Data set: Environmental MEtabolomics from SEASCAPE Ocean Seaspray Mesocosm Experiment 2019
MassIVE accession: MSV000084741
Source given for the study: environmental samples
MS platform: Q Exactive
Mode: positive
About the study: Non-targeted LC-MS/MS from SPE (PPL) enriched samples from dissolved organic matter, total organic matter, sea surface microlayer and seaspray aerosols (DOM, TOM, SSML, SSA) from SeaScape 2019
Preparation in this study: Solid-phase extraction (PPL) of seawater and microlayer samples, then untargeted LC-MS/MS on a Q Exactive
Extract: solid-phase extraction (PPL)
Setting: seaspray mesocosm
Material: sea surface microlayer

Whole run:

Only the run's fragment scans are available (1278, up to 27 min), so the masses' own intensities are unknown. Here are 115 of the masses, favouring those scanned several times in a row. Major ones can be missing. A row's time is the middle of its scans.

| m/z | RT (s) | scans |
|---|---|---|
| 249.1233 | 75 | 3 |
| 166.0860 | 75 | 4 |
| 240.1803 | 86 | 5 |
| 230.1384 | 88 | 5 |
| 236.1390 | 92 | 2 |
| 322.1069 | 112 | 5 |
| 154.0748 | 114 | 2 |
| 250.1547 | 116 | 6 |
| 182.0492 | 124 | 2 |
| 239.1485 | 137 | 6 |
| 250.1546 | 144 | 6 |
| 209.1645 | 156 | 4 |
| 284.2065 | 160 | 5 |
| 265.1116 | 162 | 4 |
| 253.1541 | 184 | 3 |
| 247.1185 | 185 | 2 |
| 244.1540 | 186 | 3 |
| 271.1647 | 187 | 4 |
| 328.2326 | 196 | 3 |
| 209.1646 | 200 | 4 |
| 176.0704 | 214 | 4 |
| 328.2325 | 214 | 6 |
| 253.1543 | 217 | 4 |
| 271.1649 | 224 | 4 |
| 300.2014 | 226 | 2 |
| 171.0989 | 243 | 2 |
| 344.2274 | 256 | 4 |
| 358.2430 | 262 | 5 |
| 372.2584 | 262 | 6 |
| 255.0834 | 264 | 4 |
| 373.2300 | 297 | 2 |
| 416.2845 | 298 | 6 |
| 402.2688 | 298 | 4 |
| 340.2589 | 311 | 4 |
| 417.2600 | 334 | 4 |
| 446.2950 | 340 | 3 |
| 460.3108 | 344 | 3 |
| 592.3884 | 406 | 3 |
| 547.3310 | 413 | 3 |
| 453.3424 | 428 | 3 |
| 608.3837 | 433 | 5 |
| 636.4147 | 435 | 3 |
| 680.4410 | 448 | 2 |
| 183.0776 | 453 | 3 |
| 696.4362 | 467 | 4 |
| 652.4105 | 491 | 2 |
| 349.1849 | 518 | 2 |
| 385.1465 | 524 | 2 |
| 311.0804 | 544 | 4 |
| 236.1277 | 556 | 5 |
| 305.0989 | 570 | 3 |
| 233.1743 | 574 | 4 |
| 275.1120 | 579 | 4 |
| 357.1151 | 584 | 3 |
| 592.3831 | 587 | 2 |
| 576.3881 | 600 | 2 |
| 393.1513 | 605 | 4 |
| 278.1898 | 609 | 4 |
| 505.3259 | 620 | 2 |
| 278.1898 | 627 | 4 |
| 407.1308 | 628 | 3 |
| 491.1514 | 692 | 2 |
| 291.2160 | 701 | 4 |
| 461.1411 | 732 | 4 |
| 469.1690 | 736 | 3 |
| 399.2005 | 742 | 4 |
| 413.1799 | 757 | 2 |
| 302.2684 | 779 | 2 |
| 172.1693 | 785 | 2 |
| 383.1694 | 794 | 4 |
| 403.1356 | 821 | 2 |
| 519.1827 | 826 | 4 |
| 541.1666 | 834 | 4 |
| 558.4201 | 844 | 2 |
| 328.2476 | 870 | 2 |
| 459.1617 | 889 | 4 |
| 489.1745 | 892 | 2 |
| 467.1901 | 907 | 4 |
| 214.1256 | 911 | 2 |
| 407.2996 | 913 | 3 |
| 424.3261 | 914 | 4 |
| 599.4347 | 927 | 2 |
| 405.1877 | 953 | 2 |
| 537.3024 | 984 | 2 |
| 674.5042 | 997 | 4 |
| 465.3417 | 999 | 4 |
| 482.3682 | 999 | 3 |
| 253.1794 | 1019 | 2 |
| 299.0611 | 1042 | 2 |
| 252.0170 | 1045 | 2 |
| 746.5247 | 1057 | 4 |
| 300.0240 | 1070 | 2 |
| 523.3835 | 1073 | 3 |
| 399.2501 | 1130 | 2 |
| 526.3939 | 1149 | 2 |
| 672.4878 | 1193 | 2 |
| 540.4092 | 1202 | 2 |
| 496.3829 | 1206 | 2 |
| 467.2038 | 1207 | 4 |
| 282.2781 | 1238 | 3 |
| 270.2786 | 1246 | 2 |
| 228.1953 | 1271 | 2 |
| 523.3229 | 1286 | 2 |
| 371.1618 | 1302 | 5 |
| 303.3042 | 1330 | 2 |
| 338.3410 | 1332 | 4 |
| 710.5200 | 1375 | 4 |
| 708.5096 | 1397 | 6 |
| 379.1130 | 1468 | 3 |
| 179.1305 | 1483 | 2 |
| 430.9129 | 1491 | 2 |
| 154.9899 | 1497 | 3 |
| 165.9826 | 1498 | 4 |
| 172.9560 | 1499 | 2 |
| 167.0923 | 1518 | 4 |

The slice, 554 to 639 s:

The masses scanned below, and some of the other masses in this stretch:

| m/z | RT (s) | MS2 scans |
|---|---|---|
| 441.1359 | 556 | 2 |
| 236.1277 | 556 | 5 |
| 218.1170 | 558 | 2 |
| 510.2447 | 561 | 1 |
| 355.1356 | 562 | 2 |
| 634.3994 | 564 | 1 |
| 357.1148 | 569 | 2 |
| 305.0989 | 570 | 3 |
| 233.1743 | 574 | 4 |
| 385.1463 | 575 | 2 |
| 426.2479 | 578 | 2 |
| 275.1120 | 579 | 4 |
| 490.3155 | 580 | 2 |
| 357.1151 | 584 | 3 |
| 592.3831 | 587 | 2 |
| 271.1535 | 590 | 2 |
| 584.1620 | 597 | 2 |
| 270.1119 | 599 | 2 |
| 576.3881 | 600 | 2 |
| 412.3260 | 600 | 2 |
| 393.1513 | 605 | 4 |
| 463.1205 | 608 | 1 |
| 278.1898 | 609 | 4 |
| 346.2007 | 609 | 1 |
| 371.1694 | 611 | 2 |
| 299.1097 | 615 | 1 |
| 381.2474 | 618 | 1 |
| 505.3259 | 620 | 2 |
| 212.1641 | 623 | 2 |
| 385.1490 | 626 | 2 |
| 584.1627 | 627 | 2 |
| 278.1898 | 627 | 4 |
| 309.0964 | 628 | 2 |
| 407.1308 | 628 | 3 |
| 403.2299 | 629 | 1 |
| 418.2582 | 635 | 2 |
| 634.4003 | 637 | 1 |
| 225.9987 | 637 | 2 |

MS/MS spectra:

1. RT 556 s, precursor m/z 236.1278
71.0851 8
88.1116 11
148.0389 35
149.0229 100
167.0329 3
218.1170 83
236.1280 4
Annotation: C13H18NO3+; most likely C13H17NO3 as [M+H]+. No structure assigned. Estimated probability 1.00. Class: Benzene and substituted derivatives.
Fragment ions: 236.1280 = precursor; 218.1170 = C13H16NO2+ (H2O lost); 149.0229 = C8H5O3+ (C5H13N lost); 148.0389 = C8H6NO2+ (C5H12O lost); 88.1116 = C5H14N+; 71.0851 = C5H11+
Structure candidates for C13H17NO3 [M+H]+, most likely first: 2-(2-methylbutylcarbamoyl)benzoic acid, CCC(C)CNC(=O)c1ccccc1C(=O)O: 0.20; 2-(3-methylbutylcarbamoyl)benzoic acid, CC(C)CCNC(=O)c1ccccc1C(=O)O: 0.05; something else: 0.75

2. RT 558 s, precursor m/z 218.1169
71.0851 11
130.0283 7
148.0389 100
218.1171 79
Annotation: Appears at about the same time as scan 1, and the two masses fit one molecule, C13H17NO3, as [M+H]+ there and [M+H-H2O]+ here. So this ion is probably C13H16NO2+.
Fragment ions: 218.1171 = precursor; 148.0389 = C8H6NO2+ (C5H10 lost); 71.0851 = C5H11+
Structure candidates, most likely first: 2-pentylisoindole-1,3-dione, CCCCCN1C(=O)c2ccccc2C1=O as [M+H]+: 0.17; 2-(2,2-dimethylpropyl)isoindole-1,3-dione, CC(C)(C)CN1C(=O)c2ccccc2C1=O as [M+H]+: 0.05; 2-[(2S)-2-methylbutyl]isoindole-1,3-dione, CCC(C)CN1C(=O)c2ccccc2C1=O as [M+H]+: 0.05; 2-(3-methylbutyl)isoindole-1,3-dione, CC(C)CCN1C(=O)c2ccccc2C1=O as [M+H]+: 0.05; 2-(3-methylbutylcarbamoyl)benzoic acid, CC(C)CCNC(=O)c1ccccc1C(=O)O as [M+H-H2O]+: 0.03; something else: 0.65

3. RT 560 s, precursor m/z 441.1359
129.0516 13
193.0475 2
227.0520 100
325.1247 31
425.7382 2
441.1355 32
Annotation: C18H26NaO11+; most likely C18H26O11 as [M+Na]+. No structure assigned. Estimated probability 0.98.
Fragment ions: 441.1355 = precursor; 325.1247 = C14H22NaO7+; 227.0520 = C8H12NaO6+; 129.0516 = C4H10NaO3+

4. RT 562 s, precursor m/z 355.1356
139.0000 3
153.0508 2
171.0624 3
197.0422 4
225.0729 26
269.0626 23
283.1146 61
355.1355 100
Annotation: C15H24NaO8+; most likely C15H24O8 as [M+Na]+. No structure assigned. Estimated probability 0.99. Class: Carboxylic acids and derivatives.
Fragment ions: 355.1355 = precursor; 283.1146 = C12H20NaO6+ (C3H4O2 lost); 269.0626 = C10H14NaO7+ (C5H10O lost); 225.0729 = C9H14NaO5+; 197.0422 = C7H10NaO5+; 171.0624 = C6H12NaO4+; 139.0000 = C4H4NaO4+

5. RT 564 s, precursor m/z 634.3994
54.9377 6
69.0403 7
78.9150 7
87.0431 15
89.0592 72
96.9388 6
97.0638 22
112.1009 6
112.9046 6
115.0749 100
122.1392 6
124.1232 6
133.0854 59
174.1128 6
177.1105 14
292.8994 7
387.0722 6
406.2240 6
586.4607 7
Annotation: C28H60NO14+; most likely C28H56O14 as [M+NH4]+. No structure assigned. Estimated probability 0.95.
Fragment ions: 174.1128 = C8H16NO3+; 133.0854 = C6H13O3+; 115.0749 = C6H11O2+; 97.0638 = C6H9O+; 89.0592 = C4H9O2+; 87.0431 = C4H7O2+
Structure candidates for C28H56O14 [M+NH4]+, most likely first: CCCC(=O)OCCOCCOCCOCCOCCOCCOCCOCCOCCOCCOCCOCCO: 0.28; O=C(O)CCCCCOCCOCCOCCOCCOCCOCCOCCOCCOCCOCCOCCO (in silico): 0.04; something else: 0.68

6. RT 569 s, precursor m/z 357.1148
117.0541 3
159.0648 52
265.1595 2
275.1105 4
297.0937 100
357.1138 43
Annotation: C14H22NaO9+; most likely C14H22O9 as [M+Na]+. No structure assigned. Estimated probability 0.98.
Fragment ions: 357.1138 = precursor; 297.0937 = C12H18NaO7+ (C2H4O2 lost); 159.0648 = C7H11O4+
Structure candidates for C14H22O9 [M+Na]+, most likely first: [2-acetyloxy-3-(2,3-diacetyloxypropoxy)propyl] acetate, CC(=O)OCC(COCC(COC(C)=O)OC(C)=O)OC(C)=O: 0.43; CC(=O)OCC(COC(C)=O)OCC(COC(C)=O)OC(C)=O: 0.13; CC(=O)OCC(COC(C)=O)OC(COC(C)=O)COC(C)=O: 0.09; something else: 0.35

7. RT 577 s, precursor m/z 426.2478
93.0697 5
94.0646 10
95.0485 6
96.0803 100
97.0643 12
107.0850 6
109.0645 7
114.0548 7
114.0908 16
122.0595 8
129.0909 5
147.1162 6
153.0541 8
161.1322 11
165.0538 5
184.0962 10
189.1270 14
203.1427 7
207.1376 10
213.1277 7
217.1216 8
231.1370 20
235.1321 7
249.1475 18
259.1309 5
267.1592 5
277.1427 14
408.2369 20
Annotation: Composition C22H36NO7+; not identified further. Estimated probability 0.93.
Fragment ions: 408.2369 = C22H34NO6+ (H2O lost); 277.1427 = C16H21O4+; 267.1592 = C15H23O4+; 249.1475 = C15H21O3+; 235.1321 = C14H19O3+; 231.1370 = C15H19O2+; 217.1216 = C14H17O2+; 213.1277 = C15H17O+; 207.1376 = C13H19O2+; 203.1427 = C14H19O+; 189.1270 = C13H17O+; 184.0962 = C9H14NO3+; 165.0538 = C9H9O3+; 161.1322 = C12H17+; 153.0541 = C8H9O3+; 147.1162 = C11H15+; 129.0909 = C7H13O2+; 122.0595 = C7H8NO+; 114.0908 = C6H12NO+; 114.0548 = C5H8NO2+; 109.0645 = C7H9O+; 107.0850 = C8H11+; 97.0643 = C6H9O+; 96.0803 = C6H10N+; 95.0485 = C6H7O+; 94.0646 = C6H8N+; 93.0697 = C7H9+

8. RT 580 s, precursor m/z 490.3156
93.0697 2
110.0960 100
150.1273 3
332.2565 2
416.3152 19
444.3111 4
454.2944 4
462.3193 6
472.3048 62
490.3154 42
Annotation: Composition C28H44NO6+; not identified further. Estimated probability 1.00.
Fragment ions: 490.3154 = precursor; 472.3048 = C28H42NO5+ (H2O lost); 462.3193 = C27H44NO5+ (CO lost); 454.2944 = C28H40NO4+ (2 H2O lost); 444.3111 = C27H42NO4+ (CH2O2 lost); 416.3152 = C26H42NO3+ (C2H2O3 lost); 110.0960 = C7H12N+

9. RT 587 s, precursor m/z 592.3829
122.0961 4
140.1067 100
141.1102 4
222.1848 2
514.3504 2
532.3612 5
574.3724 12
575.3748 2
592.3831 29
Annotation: Composition C33H54NO8+; not identified further. Estimated probability 0.91.
Fragment ions: 592.3831 = precursor; 574.3724 = C33H52NO7+ (H2O lost); 532.3612 = C31H50NO6+ (C2H4O2 lost); 140.1067 = C8H14NO+

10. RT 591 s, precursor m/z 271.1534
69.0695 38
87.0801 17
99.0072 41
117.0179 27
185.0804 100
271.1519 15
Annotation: Tentative composition C14H23O5+. Estimated probability 0.57.
Fragment ions: 271.1519 = precursor; 185.0804 = C9H13O4+ (C5H10O lost); 117.0179 = C4H5O4+; 99.0072 = C4H3O3+; 87.0801 = C5H11O+; 69.0695 = C5H9+

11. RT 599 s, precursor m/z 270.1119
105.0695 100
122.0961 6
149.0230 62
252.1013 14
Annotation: C16H16NO3+; most likely C16H15NO3 as [M+H]+. No structure assigned. Estimated probability 1.00.
Fragment ions: 252.1013 = C16H14NO2+ (H2O lost); 149.0230 = C8H5O3+; 122.0961 = C8H12N+; 105.0695 = C8H9+
Structure candidates for C16H15NO3 [M+H]+, most likely first: N-Phenethyl-phthalamic acid, O=C(O)c1ccccc1C(=O)NCCc1ccccc1: 0.48; something else: 0.52

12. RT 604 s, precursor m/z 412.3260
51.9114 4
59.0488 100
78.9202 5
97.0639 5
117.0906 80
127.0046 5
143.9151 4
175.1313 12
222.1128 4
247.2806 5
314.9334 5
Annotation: C20H46NO7+; most likely C20H42O7 as [M+NH4]+. No structure assigned. Estimated probability 0.97.
Fragment ions: 117.0906 = C6H13O2+; 97.0639 = C6H9O+; 59.0488 = C3H7O+
Structure candidates for C20H42O7 [M+NH4]+, most likely first: CCOC(C)COC(C)COC(C)COC(C)COC(C)COC(C)CO: 0.24; CCOCC(C)OCC(C)OCC(C)OCC(C)OCC(C)OCC(C)O: 0.20; something else: 0.56

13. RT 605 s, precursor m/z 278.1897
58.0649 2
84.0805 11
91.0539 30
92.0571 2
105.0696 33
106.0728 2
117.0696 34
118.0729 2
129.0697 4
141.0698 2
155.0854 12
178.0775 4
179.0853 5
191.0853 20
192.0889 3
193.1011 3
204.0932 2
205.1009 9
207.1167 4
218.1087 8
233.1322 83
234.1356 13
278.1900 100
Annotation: Level 2: Amitriptyline | C20H23N | [M+H]+ | CN(C)CCC=C1c2ccccc2CCc2ccccc21.
Fragment ions: 278.1900 = precursor; 233.1322 = C18H17+ (C2H7N lost); 218.1087 = C17H14+•; 207.1167 = C16H15+ (*C=C1c2ccccc2CCc2ccccc21); 205.1009 = C16H13+ (*C=C1c2ccccc2CCc2ccccc21); 193.1011 = C15H13+ (C5H11N lost); 191.0853 = C15H11+ (C5H13N lost); 179.0853 = C14H11+ (C6H13N lost); 155.0854 = C12H11+; 141.0698 = C11H9+; 129.0697 = C10H9+; 117.0696 = C9H9+; 105.0696 = C8H9+; 91.0539 = C7H7+ benzyl/tropylium; 84.0805 = C5H10N+; 58.0649 = C3H8N+ dimethyliminium

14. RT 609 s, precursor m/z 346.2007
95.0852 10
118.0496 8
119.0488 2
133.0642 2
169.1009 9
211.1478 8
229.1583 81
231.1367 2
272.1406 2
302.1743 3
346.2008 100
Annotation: Composition C20H28NO4+; not identified further. Estimated probability 1.00.
Fragment ions: 346.2008 = precursor; 229.1583 = C16H21O+; 211.1478 = C16H19+; 169.1009 = C13H13+; 118.0496 = C4H8NO3+; 95.0852 = C7H11+

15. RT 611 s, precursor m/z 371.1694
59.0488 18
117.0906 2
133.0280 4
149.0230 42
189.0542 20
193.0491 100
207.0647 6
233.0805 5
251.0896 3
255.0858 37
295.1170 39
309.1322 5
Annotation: Composition C18H27O8+; not identified further. Estimated probability 0.97.
Fragment ions: 309.1322 = C16H21O6+ (C2H6O2 lost); 295.1170 = C15H19O6+ (C3H8O2 lost); 255.0858 = C12H15O6+; 207.0647 = C11H11O4+; 193.0491 = C10H9O4+; 189.0542 = C11H9O3+; 149.0230 = C8H5O3+; 59.0488 = C3H7O+

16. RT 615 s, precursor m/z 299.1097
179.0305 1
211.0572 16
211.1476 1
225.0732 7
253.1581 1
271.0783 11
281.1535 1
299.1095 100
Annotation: Best structure, with high confidence: Triethyl citrate, CCOC(=O)CC(O)(CC(=O)OCC)C(=O)OCC (C12H20O7, [M+Na]+). Estimated probability 0.93. Class: Carboxylic acids and derivatives.
Fragment ions: 299.1095 = precursor; 271.0783 = C10H16NaO7+ (C2H4 lost); 225.0732 = C9H14NaO5+ (C3H6O2 lost); 211.0572 = C8H12NaO5+ (C4H8O2 lost); 179.0305 = C7H8NaO4+
Structure candidates for C12H20O7 [M+Na]+, most likely first: Triethyl citrate, CCOC(=O)CC(O)(CC(=O)OCC)C(=O)OCC: 0.93; something else: 0.07

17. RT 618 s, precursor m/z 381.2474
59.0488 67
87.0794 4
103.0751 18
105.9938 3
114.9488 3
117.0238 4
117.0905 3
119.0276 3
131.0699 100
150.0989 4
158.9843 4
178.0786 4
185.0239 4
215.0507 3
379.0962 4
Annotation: C18H37O8+; most likely C18H36O8 as [M+H]+. No structure assigned. Estimated probability 0.95.
Fragment ions: 131.0699 = C6H11O3+; 103.0751 = C5H11O2+; 59.0488 = C3H7O+
Structure candidates for C18H36O8 [M+H]+, most likely first: CC(O)COC(C)COC(C)COC(C)COC(C)COC(C)C(=O)O (in silico): 0.18; CC(O)COC(C)COC(C)COC(C)C(=O)OC(C)COC(C)CO: 0.05; CC(O)COC(C)COC(C)COC(C)COC(C)COCCC(=O)O: 0.03; something else: 0.74

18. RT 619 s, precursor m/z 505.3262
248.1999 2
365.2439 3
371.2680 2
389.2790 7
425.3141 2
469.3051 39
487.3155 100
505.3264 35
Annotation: Composition C28H45N2O6+; not identified further. Estimated probability 0.97.
Fragment ions: 505.3264 = precursor; 487.3155 = C28H43N2O5+ (H2O lost); 469.3051 = C28H41N2O4+ (2 H2O lost); 389.2790 = C23H37N2O3+

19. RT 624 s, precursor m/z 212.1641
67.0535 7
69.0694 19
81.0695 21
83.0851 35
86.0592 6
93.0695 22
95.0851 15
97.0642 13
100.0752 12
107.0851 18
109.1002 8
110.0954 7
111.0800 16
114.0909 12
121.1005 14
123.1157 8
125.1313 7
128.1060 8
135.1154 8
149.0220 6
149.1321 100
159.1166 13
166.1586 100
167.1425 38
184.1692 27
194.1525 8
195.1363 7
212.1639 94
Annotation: Composition C12H22NO2+; not identified further. Estimated probability 1.00.
Fragment ions: 212.1639 = precursor; 194.1525 = C12H20NO+ (H2O lost); 184.1692 = C11H22NO+ (CO lost); 167.1425 = C11H19O+ (CH3NO lost); 166.1586 = C11H20N+ (CH2O2 lost); 159.1166 = C12H15+ (2 H2O + NH3 lost); 149.1321 = C11H17+ (CH5NO2 lost); 135.1154 = C10H15+ (C2H7NO2 lost); 128.1060 = C7H14NO+ (C5H8O lost); 125.1313 = C9H17+ (C3H5NO2 lost); 123.1157 = C9H15+ (C3H7NO2 lost); 121.1005 = C9H13+ (C3H9NO2 lost); 114.0909 = C6H12NO+ (C6H10O lost); 111.0800 = C7H11O+; 110.0954 = C7H12N+; 109.1002 = C8H13+; 107.0851 = C8H11+; 100.0752 = C5H10NO+; 97.0642 = C6H9O+; 95.0851 = C7H11+; 93.0695 = C7H9+; 86.0592 = C4H8NO+; 83.0851 = C6H11+; 81.0695 = C6H9+; 69.0694 = C5H9+; 67.0535 = C5H7+

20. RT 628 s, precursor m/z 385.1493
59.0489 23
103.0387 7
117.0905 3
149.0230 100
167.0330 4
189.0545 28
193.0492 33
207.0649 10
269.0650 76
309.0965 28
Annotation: C18H25O9+; most likely C18H24O9 as [M+H]+. No structure assigned. Estimated probability 0.94. Class: Benzene and substituted derivatives.
Fragment ions: 309.0965 = C15H17O7+ (C3H8O2 lost); 269.0650 = C12H13O7+; 207.0649 = C11H11O4+; 193.0492 = C10H9O4+; 189.0545 = C11H9O3+; 167.0330 = C8H7O4+; 149.0230 = C8H5O3+; 103.0387 = C4H7O3+; 59.0489 = C3H7O+

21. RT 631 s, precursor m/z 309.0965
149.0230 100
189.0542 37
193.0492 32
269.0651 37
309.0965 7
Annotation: Composition C15H17O7+; not identified further. Estimated probability 0.99.
Fragment ions: 309.0965 = precursor; 269.0651 = C12H13O7+ (C3H4 lost); 193.0492 = C10H9O4+; 189.0542 = C11H9O3+; 149.0230 = C8H5O3+

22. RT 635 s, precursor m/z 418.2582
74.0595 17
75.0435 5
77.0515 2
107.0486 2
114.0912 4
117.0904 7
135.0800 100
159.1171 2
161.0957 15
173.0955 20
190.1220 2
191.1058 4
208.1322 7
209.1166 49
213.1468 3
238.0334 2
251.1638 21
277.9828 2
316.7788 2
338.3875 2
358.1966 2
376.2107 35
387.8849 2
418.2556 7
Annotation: C24H36NO5+; most likely C24H35NO5 as [M+H]+. No structure assigned. Estimated probability 0.99.
Fragment ions: 418.2556 = precursor; 376.2107 = C21H30NO5+ (C3H6 lost); 251.1638 = C15H23O3+; 209.1166 = C12H17O3+; 208.1322 = C12H18NO2+; 173.0955 = C12H13O+; 161.0957 = C11H13O+; 135.0800 = C9H11O+; 117.0904 = C6H13O2+; 114.0912 = C6H12NO+; 75.0435 = C3H7O2+; 74.0595 = C3H8NO+
Structure candidates for C24H35NO5 [M+H]+, most likely first: CC(C)OCC(O)COc1ccc(C(C)(C)c2ccc(OCC(O)CN)cc2)cc1 (in silico): 0.14; something else: 0.86

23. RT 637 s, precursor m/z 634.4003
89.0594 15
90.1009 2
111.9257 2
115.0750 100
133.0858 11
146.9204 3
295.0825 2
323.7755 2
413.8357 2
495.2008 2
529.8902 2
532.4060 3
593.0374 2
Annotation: C28H60NO14+; most likely C28H56O14 as [M+NH4]+. No structure assigned. Estimated probability 0.96.
Fragment ions: 133.0858 = C6H13O3+; 115.0750 = C6H11O2+; 89.0594 = C4H9O2+
Structure candidates for C28H56O14 [M+NH4]+, most likely first: CCCC(=O)OCCOCCOCCOCCOCCOCCOCCOCCOCCOCCOCCOCCO: 0.48; something else: 0.52

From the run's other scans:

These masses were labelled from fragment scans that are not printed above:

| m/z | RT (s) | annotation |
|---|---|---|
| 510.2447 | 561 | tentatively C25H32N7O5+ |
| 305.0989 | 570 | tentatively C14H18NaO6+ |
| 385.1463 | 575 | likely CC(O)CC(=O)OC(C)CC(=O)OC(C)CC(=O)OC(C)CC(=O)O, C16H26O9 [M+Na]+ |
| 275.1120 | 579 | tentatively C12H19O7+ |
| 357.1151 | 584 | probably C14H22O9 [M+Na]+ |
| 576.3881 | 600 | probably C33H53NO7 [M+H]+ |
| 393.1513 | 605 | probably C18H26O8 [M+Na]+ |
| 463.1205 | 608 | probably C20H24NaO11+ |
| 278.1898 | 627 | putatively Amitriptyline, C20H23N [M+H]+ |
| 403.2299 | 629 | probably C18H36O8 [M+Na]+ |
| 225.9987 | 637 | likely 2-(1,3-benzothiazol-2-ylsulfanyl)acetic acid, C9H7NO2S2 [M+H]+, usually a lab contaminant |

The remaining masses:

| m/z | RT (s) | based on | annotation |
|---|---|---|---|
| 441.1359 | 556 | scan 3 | probably C18H26O11 [M+Na]+ |
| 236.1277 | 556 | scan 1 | probably C13H17NO3 [M+H]+ |
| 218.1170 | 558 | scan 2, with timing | probably [M+H-H2O]+ of the molecule that gives 236.1277 (C13H17NO3) |
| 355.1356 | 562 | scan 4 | probably C15H24O8 [M+Na]+ |
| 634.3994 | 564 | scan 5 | probably C28H56O14 [M+NH4]+ |
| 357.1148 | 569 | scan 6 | probably C14H22O9 [M+Na]+ |
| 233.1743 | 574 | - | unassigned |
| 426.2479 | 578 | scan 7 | C22H36NO7+ |
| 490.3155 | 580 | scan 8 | C28H44NO6+ |
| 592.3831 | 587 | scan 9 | C33H54NO8+ |
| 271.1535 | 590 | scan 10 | tentatively C14H23O5+ |
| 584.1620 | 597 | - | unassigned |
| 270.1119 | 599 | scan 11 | probably C16H15NO3 [M+H]+ |
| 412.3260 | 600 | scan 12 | probably C20H42O7 [M+NH4]+ |
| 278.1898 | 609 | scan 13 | putatively Amitriptyline, C20H23N [M+H]+ |
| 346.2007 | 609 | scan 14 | C20H28NO4+ |
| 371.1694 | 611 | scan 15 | C18H27O8+ |
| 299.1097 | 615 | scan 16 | Triethyl citrate, C12H20O7 [M+Na]+, usually a lab contaminant |
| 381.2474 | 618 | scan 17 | probably C18H36O8 [M+H]+ |
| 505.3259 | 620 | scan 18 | C28H45N2O6+ |
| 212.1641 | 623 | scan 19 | C12H22NO2+ |
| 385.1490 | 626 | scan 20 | probably C18H24O9 [M+H]+ |
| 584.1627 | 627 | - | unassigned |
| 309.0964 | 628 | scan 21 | C15H17O7+ |
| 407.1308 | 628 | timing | probably [M+Na]+ of the molecule that gives 385.1490 (C18H24O9) |
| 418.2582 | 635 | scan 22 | probably C24H35NO5 [M+H]+ |
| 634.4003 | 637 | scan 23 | probably C28H56O14 [M+NH4]+ |

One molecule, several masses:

- At 556 s, 2 masses probably come from one molecule, C13H17NO3: 236.1277 [M+H]+ and 218.1170 [M+H-H2O]+.
- At 626 s, 2 masses probably come from one molecule, C18H24O9: 385.1490 [M+H]+ and 407.1308 [M+Na]+.